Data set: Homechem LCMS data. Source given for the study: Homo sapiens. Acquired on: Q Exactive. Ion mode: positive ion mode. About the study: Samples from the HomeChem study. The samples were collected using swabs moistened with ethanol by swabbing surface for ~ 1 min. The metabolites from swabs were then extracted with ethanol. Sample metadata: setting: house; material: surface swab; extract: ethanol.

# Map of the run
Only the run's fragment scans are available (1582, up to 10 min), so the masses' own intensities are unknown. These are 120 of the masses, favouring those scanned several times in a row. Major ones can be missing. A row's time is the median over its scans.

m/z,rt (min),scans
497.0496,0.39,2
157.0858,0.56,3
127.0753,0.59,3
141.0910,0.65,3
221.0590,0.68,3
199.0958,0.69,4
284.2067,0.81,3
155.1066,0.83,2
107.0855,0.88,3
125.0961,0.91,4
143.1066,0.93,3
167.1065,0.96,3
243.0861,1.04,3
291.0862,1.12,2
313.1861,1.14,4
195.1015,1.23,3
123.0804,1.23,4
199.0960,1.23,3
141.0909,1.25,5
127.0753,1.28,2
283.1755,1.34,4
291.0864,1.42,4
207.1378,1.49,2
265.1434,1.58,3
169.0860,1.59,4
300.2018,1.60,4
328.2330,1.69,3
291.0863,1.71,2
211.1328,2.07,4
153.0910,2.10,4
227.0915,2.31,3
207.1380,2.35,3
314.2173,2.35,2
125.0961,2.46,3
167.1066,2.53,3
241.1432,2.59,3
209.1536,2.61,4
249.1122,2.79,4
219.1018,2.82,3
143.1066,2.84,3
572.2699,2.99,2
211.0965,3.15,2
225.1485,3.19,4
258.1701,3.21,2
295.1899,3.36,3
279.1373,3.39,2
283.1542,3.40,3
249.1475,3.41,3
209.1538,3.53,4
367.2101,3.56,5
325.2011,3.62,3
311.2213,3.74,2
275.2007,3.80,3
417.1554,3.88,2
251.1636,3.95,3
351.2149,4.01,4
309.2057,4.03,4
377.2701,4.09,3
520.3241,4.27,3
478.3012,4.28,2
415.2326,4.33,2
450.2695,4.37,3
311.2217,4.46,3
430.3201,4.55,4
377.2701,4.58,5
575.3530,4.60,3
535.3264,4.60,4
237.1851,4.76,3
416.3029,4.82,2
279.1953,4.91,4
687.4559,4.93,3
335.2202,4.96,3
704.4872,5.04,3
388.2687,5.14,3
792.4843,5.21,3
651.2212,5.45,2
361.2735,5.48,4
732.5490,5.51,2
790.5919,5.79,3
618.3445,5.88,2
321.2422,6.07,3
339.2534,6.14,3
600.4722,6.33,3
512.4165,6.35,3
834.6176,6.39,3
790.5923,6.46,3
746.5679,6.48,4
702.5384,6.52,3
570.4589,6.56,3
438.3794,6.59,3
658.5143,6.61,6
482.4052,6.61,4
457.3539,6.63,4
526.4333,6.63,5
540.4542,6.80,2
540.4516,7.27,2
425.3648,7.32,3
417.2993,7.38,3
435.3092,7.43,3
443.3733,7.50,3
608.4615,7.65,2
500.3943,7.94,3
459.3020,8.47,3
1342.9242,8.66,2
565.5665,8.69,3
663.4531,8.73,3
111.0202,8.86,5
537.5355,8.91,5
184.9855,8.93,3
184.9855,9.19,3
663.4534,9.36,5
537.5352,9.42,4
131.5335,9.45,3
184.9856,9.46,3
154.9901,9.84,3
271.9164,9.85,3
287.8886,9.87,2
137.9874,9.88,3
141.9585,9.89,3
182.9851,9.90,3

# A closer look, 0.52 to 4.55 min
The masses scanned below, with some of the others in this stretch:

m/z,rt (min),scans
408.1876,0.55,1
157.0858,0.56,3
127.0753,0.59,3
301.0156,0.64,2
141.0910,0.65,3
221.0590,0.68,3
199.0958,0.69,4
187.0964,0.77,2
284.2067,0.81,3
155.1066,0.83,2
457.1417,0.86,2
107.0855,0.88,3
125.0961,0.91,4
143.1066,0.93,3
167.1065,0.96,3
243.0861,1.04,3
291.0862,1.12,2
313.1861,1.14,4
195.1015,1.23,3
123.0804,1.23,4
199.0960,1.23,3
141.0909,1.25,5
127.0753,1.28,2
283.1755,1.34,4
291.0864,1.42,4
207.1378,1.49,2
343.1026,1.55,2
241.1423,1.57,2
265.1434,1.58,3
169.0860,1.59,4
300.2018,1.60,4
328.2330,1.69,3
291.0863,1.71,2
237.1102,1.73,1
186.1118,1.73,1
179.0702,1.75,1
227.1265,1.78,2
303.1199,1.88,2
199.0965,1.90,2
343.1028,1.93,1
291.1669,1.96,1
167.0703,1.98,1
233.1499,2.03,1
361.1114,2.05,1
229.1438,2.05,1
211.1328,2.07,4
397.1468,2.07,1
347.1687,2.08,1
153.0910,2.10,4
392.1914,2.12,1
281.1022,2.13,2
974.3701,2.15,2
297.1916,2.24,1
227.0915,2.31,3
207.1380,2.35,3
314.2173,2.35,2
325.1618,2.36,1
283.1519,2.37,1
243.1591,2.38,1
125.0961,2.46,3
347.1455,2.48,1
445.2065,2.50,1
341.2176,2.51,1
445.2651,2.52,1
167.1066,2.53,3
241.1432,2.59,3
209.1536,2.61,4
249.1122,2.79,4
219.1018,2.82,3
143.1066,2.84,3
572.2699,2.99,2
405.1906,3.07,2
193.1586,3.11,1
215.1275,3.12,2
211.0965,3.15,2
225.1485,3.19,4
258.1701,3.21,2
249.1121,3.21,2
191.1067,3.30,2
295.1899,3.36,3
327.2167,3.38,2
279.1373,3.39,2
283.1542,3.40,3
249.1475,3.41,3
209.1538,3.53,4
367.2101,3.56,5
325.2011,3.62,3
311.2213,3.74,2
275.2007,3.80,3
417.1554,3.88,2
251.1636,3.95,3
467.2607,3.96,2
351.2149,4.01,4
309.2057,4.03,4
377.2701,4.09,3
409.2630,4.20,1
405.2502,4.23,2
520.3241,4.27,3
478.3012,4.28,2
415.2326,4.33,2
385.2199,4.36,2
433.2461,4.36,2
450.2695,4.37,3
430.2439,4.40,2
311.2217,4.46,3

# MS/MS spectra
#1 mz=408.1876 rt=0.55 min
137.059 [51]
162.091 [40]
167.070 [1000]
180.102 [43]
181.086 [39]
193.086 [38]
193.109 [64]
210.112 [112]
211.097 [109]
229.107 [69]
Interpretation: C17H30NO10+; most likely C17H26O10 as [M+NH4]+. No structure assigned.
Candidates for C17H26O10 [M+NH4]+, with the chance of each: COc1cc(CC(O)CO)cc(OC)c1OC1OC(CO)C(O)C(O)C1O (52%); Todatriol glucoside, COc1cc(CC(O)COC2OC(CO)C(O)C(O)C2O)cc(O)c1OC (10%); COc1cc(CC(O)COC2OC(CO)C(O)C(O)C2O)cc(OC)c1O (6%); not listed (32%)
Assigned peaks: 137.059 C8H9O2+; 162.091 C10H12NO+; 167.070 C9H11O3+; 180.102 C10H14NO2+; 210.112 C11H16NO3+ (loss of C6H14O7); 211.097 C11H15O4+ (loss of C6H15NO6); 229.107 C11H17O5+ (loss of C6H13NO5)

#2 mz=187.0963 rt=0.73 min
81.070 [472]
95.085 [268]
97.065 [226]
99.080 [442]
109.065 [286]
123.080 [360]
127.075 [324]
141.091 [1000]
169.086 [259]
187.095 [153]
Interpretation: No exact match. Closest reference: Hydroxyphenyllactic acid, O=C(O)C(O)Cc1ccc(O)cc1 ([M+H]+ 183.0652), shifted by +4.0313 (+H4). Ion C9H15O4+, neutral C9H14O4. The link is tentative.
Assigned peaks: 81.070 C6H9+ (loss of C3H6O4); 95.085 C7H11+ (loss of C2H4O4); 97.065 C6H9O+ (loss of C3H6O3); 99.080 C6H11O+ (loss of C3H4O3); 109.065 C7H9O+ (loss of C2H6O3); 123.080 C8H11O+ (loss of CH2O2 + H2O); 127.075 C7H11O2+ (loss of C2H4O2); 141.091 C8H13O2+ (loss of CH2O2); 169.086 C9H13O3+ (loss of H2O); 187.095 C9H15O4+ precursor

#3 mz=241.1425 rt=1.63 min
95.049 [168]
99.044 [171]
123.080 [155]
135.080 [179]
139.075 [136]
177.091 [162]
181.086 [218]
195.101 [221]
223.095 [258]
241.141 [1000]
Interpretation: Mass differences fit C2H6O to 195.101. Fragments with one fitting formula: 135.080 C9H11O+, 123.080 C8H11O+, 99.044 C5H7O2+, 95.049 C6H7O+.

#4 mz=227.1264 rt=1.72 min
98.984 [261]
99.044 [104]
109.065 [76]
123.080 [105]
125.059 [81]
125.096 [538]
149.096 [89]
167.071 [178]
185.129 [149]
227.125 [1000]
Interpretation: Fragments with one fitting formula: 167.071 C9H11O3+, 149.096 C10H13O+, 125.096 C8H13O+, 109.065 C7H9O+, 99.044 C5H7O2+.

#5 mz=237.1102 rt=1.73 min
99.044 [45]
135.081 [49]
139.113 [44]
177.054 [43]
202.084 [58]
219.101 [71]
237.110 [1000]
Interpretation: Tentative composition C11H18NaO4+. Another ion of the same compound would help confirm this.

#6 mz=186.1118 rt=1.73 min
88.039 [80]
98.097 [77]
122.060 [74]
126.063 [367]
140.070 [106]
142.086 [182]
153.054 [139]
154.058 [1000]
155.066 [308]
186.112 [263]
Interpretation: Tentative composition C9H16NO3+. This scan alone may not settle the call. Much of the strong signal is not assigned to this ion.

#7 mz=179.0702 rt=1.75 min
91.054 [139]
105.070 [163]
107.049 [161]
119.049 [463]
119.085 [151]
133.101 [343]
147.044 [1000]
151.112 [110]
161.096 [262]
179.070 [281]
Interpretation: Tentatively Methyl 4-hydroxycinnamate, COC(=O)C=Cc1ccc(O)cc1 or a related isomer (C10H10O3, [M+H]+).
Candidates for C10H10O3 [M+H]+, with the chance of each: Methyl 4-hydroxycinnamate, COC(=O)C=Cc1ccc(O)cc1 (34%); Coniferyl aldehyde, COc1cc(C=CC=O)ccc1O (7%); not listed (59%)
Assigned peaks: 91.054 C7H7+ (loss of C3H4O3); 105.070 C8H9+ (loss of C2H2O3); 107.049 C7H7O+ (loss of C3H4O2); 119.049 C8H7O+ (loss of C2H4O2); 147.044 C9H7O2+ (loss of CH4O); 179.070 C10H11O3+ precursor

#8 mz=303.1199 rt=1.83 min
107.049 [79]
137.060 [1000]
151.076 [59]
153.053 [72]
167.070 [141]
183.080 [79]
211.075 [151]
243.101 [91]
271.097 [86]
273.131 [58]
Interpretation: Fragments with one fitting formula: 107.049 C7H7O+.

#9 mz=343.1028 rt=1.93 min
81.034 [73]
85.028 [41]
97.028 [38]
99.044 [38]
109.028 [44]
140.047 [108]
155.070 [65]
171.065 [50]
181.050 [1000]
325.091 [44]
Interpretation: Tentatively COc1cc(C(=O)OCC2OC(O)C(O)C(O)C2O)cc(OC)c1O or a related isomer (C15H20O10, [M+H-H2O]+).
Assigned peaks: 81.034 C5H5O+; 85.028 C4H5O2+; 109.028 C6H5O2+; 140.047 C7H8O3+•; 155.070 C8H11O3+ (loss of C7H8O6); 171.065 C8H11O4+ (loss of C7H8O5); 181.050 C9H9O4+ (loss of C6H10O5); 325.091 C15H17O8+ (loss of H2O)

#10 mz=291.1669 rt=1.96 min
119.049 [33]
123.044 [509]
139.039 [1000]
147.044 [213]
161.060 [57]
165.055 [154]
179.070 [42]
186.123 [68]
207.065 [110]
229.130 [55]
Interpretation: Fragments with one fitting formula: 139.039 C7H7O3+, 123.044 C7H7O2+.

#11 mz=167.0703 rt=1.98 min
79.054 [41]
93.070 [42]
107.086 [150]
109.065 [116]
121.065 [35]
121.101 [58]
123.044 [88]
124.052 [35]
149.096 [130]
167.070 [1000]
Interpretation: C9H11O3+; most likely C9H10O3 as [M+H]+. No structure assigned.
Assigned peaks: 79.054 C6H7+ (loss of C3H4O3); 93.070 C7H9+ (loss of C2H2O3); 109.065 C7H9O+ (loss of C2H2O2); 121.065 C8H9O+ (loss of CH2O2); 123.044 C7H7O2+ (loss of C2H4O); 124.052 C7H8O2+•; 167.070 C9H11O3+ precursor

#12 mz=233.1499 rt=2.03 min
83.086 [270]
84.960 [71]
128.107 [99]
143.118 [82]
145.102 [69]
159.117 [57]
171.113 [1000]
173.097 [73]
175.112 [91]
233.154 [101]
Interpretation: Tentatively 2-hydroxyethyl N-(6-formamidohexyl)carbamate, O=CNCCCCCCNC(=O)OCCO (C10H20N2O4, [M+H]+). Class: Carboxylic acids and derivatives.
Candidates for C10H20N2O4 [M+H]+, with the chance of each: 2-hydroxyethyl N-(6-formamidohexyl)carbamate, O=CNCCCCCCNC(=O)OCCO (51%); not listed (49%)
Assigned peaks: 83.086 C6H11+ (loss of C4H10N2O4); 128.107 C7H14NO+ (loss of C3H7NO3); 143.118 C7H15N2O+ (loss of C3H6O3); 171.113 C8H15N2O2+ (loss of C2H6O2)

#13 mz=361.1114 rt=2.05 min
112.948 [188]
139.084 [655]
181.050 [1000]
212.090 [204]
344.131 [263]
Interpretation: Tentative composition C15H21O10+. Another ion of the same compound would help confirm this.

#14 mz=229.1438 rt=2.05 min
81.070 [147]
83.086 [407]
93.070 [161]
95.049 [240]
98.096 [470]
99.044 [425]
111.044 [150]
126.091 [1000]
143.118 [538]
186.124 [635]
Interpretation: The ion is C12H21O4+. This scan alone may not settle the call.

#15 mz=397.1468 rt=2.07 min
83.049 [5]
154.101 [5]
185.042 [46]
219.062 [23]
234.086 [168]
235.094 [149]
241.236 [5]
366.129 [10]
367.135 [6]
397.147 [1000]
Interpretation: Tentatively Dihydrosyringin, COc1cc(CCCO)cc(OC)c1OC1OC(CO)C(O)C(O)C1O or a related isomer (C17H26O9, [M+Na]+). Class: Organooxygen compounds.
Assigned peaks: 185.042 C6H10NaO5+; 219.062 C10H12NaO4+ (loss of C7H14O5); 234.086 C11H15NaO4+•; 235.094 C11H16NaO4+ (loss of C6H10O5); 397.147 C17H26NaO9+ precursor

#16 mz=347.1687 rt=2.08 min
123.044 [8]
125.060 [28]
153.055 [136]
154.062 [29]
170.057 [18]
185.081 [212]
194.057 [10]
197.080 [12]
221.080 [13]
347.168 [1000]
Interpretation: Fragments with one fitting formula: 153.055 C8H9O3+, 125.060 C7H9O2+.

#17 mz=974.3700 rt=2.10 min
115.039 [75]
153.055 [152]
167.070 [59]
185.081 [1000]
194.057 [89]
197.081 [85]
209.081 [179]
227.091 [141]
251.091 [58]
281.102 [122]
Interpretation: Tentative composition C40H64NO26+.
Assigned peaks: 115.039 C5H7O3+; 153.055 C8H9O3+; 167.070 C9H11O3+; 185.081 C9H13O4+; 197.081 C10H13O4+; 209.081 C11H13O4+; 227.091 C11H15O5+; 251.091 C13H15O5+; 281.102 C14H17O6+

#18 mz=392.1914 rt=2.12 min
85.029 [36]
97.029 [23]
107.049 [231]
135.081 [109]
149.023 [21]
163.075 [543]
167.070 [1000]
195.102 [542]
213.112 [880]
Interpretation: Appears at about the same time as scan 15, and together they fit one molecule, C17H26O9, as [M+Na]+ there and [M+NH4]+ here. Tentatively Dihydrosyringin, COc1cc(CCCO)cc(OC)c1OC1OC(CO)C(O)C(O)C1O or a related isomer (C17H26O9, [M+NH4]+). Class: Organooxygen compounds.
Assigned peaks: 107.049 C7H7O+; 135.081 C9H11O+; 163.075 C10H11O2+; 167.070 C9H11O3+; 195.102 C11H15O3+ (loss of C6H15NO6); 213.112 C11H17O4+ (loss of C6H13NO5)

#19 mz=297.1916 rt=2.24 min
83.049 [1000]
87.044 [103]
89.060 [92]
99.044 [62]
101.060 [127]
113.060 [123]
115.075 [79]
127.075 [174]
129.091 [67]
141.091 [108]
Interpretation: Tentative composition C13H29O7+.
Assigned peaks: 83.049 C5H7O+; 87.044 C4H7O2+; 89.060 C4H9O2+; 99.044 C5H7O2+; 101.060 C5H9O2+; 113.060 C6H9O2+; 115.075 C6H11O2+; 127.075 C7H11O2+; 129.091 C7H13O2+; 141.091 C8H13O2+

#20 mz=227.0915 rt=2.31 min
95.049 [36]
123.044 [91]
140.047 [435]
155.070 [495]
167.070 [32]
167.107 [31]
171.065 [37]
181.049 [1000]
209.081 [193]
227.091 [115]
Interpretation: Tentatively COc1cc(C(=O)CCO)cc(OC)c1O or a related isomer (C11H14O5, [M+H]+). Class: Organooxygen compounds.
Candidates for C11H14O5 [M+H]+, with the chance of each: COc1cc(C(=O)CCO)cc(OC)c1O (40%); not listed (60%)
Assigned peaks: 123.044 C7H7O2+ (loss of C4H8O3); 140.047 C7H8O3+•; 155.070 C8H11O3+ (loss of C3H4O2); 181.049 C9H9O4+ (loss of C2H6O); 209.081 C11H13O4+ (loss of H2O); 227.091 C11H15O5+ precursor

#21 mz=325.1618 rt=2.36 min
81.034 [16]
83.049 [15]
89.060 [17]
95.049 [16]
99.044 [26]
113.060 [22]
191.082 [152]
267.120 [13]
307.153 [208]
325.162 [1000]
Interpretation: Reads as metal adduct ion.

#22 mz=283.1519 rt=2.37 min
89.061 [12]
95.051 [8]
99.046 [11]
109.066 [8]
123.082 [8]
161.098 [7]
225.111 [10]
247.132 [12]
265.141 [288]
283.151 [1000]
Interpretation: The ion is C13H24NaO5+. This scan alone may not settle the call.
Assigned peaks: 265.141 C13H22NaO4+ (loss of H2O); 283.151 C13H24NaO5+ precursor

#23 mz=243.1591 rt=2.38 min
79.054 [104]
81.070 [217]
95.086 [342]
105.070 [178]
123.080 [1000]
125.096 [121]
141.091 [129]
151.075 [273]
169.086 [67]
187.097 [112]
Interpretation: C13H23O4+; most likely C13H22O4 as [M+H]+. No structure assigned.
Assigned peaks: 79.054 C6H7+ (loss of C7H16O4); 81.070 C6H9+ (loss of C7H14O4); 95.086 C7H11+ (loss of C6H12O4); 105.070 C8H9+; 123.080 C8H11O+ (loss of C5H12O3); 125.096 C8H13O+ (loss of C5H10O3); 141.091 C8H13O2+ (loss of C5H10O2); 169.086 C9H13O3+ (loss of C4H10O); 187.097 C9H15O4+ (loss of C4H8)

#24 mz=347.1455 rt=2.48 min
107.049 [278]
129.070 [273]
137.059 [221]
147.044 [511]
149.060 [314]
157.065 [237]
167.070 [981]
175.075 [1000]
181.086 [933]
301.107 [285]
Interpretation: Fragments with one fitting formula: 129.070 C10H9+, 107.049 C7H7O+.

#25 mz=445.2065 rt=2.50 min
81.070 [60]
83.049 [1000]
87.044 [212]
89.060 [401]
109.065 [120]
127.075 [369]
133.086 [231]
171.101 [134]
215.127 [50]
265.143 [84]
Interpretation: C21H33O10+; most likely C21H32O10 as [M+H]+. No structure assigned.
Assigned peaks: 81.070 C6H9+; 83.049 C5H7O+; 87.044 C4H7O2+; 89.060 C4H9O2+; 109.065 C7H9O+; 127.075 C7H11O2+; 133.086 C6H13O3+; 171.101 C9H15O3+; 215.127 C11H19O4+; 265.143 C15H21O4+ (loss of C6H12O6)

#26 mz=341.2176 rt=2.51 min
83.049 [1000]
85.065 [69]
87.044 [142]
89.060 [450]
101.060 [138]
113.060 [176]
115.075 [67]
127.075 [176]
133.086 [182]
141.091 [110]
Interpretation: Tentatively COCCOCCOCCOCCOCCOCCOCCO (C15H32O8, [M+H]+). Class: Organooxygen compounds. This scan alone may not settle the call.
Candidates for C15H32O8 [M+H]+, with the chance of each: COCCOCCOCCOCCOCCOCCOCCO (58%); not listed (42%)
Assigned peaks: 83.049 C5H7O+; 85.065 C5H9O+; 87.044 C4H7O2+; 89.060 C4H9O2+; 101.060 C5H9O2+; 113.060 C6H9O2+; 115.075 C6H11O2+; 127.075 C7H11O2+; 133.086 C6H13O3+; 141.091 C8H13O2+

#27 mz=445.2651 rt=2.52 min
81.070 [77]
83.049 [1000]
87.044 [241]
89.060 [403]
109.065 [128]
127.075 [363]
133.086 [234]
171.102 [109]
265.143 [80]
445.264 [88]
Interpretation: C19H41O11+; most likely C19H40O11 as [M+H]+. No structure assigned.
Assigned peaks: 81.070 C6H9+; 83.049 C5H7O+; 87.044 C4H7O2+; 89.060 C4H9O2+; 109.065 C7H9O+; 127.075 C7H11O2+; 133.086 C6H13O3+; 171.102 C9H15O3+; 445.264 C19H41O11+ precursor

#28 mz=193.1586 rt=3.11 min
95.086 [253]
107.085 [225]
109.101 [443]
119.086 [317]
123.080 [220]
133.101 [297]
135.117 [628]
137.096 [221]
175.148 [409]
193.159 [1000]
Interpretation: Level 3: related to the [M+H]+ ion of alpha-Cyperone, C=C(C)C1C=C2C(C)C(=O)CCC2(C)CC1, with -C2H2 (-26.0157 Da). Formula C13H20O, [M+H]+. Reads as C2H2 fewer. The formula is firmer than the structure.
Assigned peaks: 95.086 C7H11+ (loss of C6H10O); 107.085 C8H11+ (loss of C5H10O); 109.101 C8H13+ (loss of C5H8O); 119.086 C9H11+ (loss of C4H10O); 123.080 C8H11O+ (loss of C5H10); 133.101 C10H13+ (loss of C3H8O); 135.117 C10H15+ (loss of C3H6O); 137.096 C9H13O+ (loss of C4H8); 175.148 C13H19+ (loss of H2O); 193.159 C13H21O+ precursor

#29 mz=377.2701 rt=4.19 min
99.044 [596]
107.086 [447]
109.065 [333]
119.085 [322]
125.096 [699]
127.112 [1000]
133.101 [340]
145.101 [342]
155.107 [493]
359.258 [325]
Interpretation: Tentative composition C23H37O4+. Another ion of the same compound would help confirm this.
Assigned peaks: 99.044 C5H7O2+; 107.086 C8H11+; 109.065 C7H9O+; 119.085 C9H11+; 125.096 C8H13O+; 127.112 C8H15O+; 133.101 C10H13+; 145.101 C11H13+; 155.107 C9H15O2+; 359.258 C23H35O3+ (loss of H2O)

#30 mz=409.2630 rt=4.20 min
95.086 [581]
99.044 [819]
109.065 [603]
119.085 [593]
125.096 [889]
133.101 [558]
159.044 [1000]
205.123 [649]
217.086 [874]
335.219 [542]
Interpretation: Tentative composition C19H38NO8+.

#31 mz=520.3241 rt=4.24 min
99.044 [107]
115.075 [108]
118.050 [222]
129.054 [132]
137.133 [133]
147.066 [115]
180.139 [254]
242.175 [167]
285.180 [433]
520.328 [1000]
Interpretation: Fragments with one fitting formula: 137.133 C10H17+, 118.050 C4H8NO3+.

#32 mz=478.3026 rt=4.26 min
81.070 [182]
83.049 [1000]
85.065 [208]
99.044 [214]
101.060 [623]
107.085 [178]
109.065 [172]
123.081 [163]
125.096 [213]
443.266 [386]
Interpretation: Mass differences fit H2O + NH3 to 443.266. Fragments with one fitting formula: 125.096 C8H13O+, 123.081 C8H11O+, 109.065 C7H9O+, 107.085 C8H11+, 101.060 C5H9O2+, 99.044 C5H7O2+, 85.065 C5H9O+, 83.049 C5H7O+, 81.070 C6H9+. Candidate ion formulas, none certain: C23H44NO9+, score 0.09.

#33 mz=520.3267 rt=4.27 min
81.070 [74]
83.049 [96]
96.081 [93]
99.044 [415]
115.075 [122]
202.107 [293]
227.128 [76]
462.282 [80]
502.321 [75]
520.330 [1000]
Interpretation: Candidate ion formulas, none certain: C29H46NO7+, score 0.66. Under C29H46NO7+: fragments: 227.128 C12H19O4+, 202.107 C9H16NO4+, 115.075 C6H11O2+, 99.044 C5H7O2+, 96.081 C6H10N+, 83.049 C5H7O+, 81.070 C6H9+.

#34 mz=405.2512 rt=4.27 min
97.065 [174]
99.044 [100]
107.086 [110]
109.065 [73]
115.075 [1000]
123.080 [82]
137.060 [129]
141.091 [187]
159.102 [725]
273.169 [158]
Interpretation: Tentative composition C24H34N2NaO2+. Another ion of the same compound would help confirm this.
Assigned peaks: 97.065 C6H9O+; 99.044 C5H7O2+; 107.086 C8H11+; 109.065 C7H9O+; 115.075 C6H11O2+; 123.080 C8H11O+; 137.060 C8H9O2+; 141.091 C8H13O2+; 273.169 C15H24NNaO2+•

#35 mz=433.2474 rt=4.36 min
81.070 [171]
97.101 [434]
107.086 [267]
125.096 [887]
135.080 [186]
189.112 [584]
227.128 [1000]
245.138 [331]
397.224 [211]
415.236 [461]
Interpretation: Reads as magnesium adduct ion (MgC18H39N3O5S+).

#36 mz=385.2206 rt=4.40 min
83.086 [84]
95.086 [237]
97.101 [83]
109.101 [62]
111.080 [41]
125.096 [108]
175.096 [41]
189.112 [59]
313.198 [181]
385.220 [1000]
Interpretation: Tentative composition C20H33O7+. Another ion of the same compound would help confirm this.
Assigned peaks: 83.086 C6H11+; 95.086 C7H11+; 97.101 C7H13+; 109.101 C8H13+; 111.080 C7H11O+; 125.096 C8H13O+; 175.096 C8H15O4+; 189.112 C9H17O4+ (loss of C11H16O3); 385.220 C20H33O7+ precursor

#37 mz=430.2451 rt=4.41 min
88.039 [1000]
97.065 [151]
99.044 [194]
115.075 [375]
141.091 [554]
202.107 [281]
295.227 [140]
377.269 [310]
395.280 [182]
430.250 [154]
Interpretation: Fragments with one fitting formula: 115.075 C6H11O2+, 99.044 C5H7O2+, 97.065 C6H9O+, 88.039 C3H6NO2+.

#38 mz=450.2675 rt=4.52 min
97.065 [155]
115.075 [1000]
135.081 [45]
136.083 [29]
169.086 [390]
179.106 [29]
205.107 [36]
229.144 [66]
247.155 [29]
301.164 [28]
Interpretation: Tentative composition C21H40NO9+.
Assigned peaks: 97.065 C6H9O+; 115.075 C6H11O2+; 135.081 C9H11O+; 169.086 C9H13O3+; 229.144 C12H21O4+

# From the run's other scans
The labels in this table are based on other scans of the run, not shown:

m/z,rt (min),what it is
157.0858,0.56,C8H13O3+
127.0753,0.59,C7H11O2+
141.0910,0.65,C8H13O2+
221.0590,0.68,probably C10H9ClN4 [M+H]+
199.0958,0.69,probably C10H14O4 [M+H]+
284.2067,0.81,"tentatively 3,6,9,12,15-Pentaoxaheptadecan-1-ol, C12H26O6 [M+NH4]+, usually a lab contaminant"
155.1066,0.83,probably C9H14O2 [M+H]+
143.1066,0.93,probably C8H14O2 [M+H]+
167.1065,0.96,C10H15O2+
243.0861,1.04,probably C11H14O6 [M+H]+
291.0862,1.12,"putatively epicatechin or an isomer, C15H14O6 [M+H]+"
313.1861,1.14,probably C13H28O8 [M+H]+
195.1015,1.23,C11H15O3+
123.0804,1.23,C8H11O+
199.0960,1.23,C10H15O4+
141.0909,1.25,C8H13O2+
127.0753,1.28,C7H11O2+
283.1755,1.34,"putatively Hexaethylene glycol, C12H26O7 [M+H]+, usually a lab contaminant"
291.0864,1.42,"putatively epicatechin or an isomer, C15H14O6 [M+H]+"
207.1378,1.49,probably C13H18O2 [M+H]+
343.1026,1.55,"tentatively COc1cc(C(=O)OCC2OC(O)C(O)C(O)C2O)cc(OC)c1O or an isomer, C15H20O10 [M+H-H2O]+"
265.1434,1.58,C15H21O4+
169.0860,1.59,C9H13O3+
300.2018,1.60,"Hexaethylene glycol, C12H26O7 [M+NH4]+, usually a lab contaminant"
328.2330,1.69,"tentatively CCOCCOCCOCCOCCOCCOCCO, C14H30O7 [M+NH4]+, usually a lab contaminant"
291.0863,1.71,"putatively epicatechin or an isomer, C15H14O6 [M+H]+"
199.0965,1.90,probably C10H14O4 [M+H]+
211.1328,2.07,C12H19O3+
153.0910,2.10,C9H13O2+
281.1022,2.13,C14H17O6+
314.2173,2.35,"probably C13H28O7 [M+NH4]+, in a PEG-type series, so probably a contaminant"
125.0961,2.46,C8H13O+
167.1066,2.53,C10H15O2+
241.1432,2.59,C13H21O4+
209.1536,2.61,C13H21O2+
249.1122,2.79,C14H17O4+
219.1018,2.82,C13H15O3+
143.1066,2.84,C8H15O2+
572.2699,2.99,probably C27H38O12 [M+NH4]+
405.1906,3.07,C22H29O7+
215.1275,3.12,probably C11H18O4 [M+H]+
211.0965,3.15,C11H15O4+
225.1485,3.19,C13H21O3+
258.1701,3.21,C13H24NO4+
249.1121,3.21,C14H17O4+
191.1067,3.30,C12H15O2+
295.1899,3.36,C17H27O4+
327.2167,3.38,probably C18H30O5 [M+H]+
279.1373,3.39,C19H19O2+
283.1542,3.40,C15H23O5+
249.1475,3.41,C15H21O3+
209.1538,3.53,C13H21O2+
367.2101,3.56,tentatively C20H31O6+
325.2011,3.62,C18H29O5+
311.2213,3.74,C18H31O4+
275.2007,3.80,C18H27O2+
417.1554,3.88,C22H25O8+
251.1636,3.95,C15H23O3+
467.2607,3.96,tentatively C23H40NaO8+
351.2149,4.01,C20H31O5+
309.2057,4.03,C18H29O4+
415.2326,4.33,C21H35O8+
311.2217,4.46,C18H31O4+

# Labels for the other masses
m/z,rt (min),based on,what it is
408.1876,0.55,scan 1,probably C17H26O10 [M+NH4]+
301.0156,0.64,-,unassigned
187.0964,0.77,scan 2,probably C9H14O4 [M+H]+
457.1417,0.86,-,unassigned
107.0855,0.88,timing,probably [M+H-2H2O]+ of the molecule that gives 143.1066 (C8H14O2)
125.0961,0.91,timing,probably [M+H-H2O]+ of the molecule that gives 143.1066 (C8H14O2)
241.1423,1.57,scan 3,unassigned
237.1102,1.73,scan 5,tentatively C11H18NaO4+
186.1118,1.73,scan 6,tentatively C9H16NO3+ (the spectrum may be mixed)
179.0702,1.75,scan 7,"tentatively Methyl 4-hydroxycinnamate or an isomer, C10H10O3 [M+H]+"
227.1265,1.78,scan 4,unassigned
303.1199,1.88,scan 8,unassigned
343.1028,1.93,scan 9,"tentatively COc1cc(C(=O)OCC2OC(O)C(O)C(O)C2O)cc(OC)c1O or an isomer, C15H20O10 [M+H-H2O]+"
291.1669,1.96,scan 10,unassigned
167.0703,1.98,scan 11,probably C9H10O3 [M+H]+
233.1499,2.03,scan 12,"tentatively 2-hydroxyethyl N-(6-formamidohexyl)carbamate, C10H20N2O4 [M+H]+"
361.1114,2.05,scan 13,tentatively C15H21O10+
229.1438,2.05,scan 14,probably C12H21O4+
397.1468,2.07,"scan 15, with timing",probably [M+Na]+ of the molecule that gives 392.1914 (tentatively Dihydrosyringin or an isomer)
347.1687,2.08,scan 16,unassigned
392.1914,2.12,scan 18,"tentatively Dihydrosyringin or an isomer, C17H26O9 [M+NH4]+"
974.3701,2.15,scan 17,tentatively C40H64NO26+
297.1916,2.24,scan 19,tentatively C13H29O7+
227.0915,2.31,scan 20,"tentatively COc1cc(C(=O)CCO)cc(OC)c1O or an isomer, C11H14O5 [M+H]+"
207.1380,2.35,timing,probably [M+H-2H2O]+ of the molecule that gives 243.1591 (C13H22O4)
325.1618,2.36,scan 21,probably a metal adduct ion
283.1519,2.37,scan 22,probably C13H24NaO5+
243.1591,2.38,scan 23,probably C13H22O4 [M+H]+
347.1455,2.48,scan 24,unassigned
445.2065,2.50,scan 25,probably C21H32O10 [M+H]+
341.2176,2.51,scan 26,"tentatively COCCOCCOCCOCCOCCOCCOCCO, C15H32O8 [M+H]+, usually a lab contaminant"
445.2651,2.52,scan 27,probably C19H40O11 [M+H]+
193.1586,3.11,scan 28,probably C13H20O [M+H]+
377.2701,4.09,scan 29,tentatively C23H37O4+
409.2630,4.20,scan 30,perhaps an isotope peak of C19H38NO8+
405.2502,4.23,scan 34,tentatively C24H34N2NaO2+
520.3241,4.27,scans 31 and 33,unassigned
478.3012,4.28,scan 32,unassigned
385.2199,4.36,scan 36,tentatively C20H33O7+
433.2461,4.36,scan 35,probably a magnesium adduct ion
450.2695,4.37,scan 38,tentatively C21H40NO9+
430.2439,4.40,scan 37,unassigned

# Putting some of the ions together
- At 0.93 min, 3 masses probably come from one molecule, C8H14O2: 143.1066 [M+H]+, 125.0961 [M+H-H2O]+ and 107.0855 [M+H-2H2O]+.
- At 2.12 min, 2 masses probably come from one molecule, tentatively Dihydrosyringin or an isomer (C17H26O9): 392.1914 [M+NH4]+ and 397.1468 [M+Na]+.
- At 2.38 min, 2 masses probably come from one molecule, C13H22O4: 243.1591 [M+H]+ and 207.1380 [M+H-2H2O]+.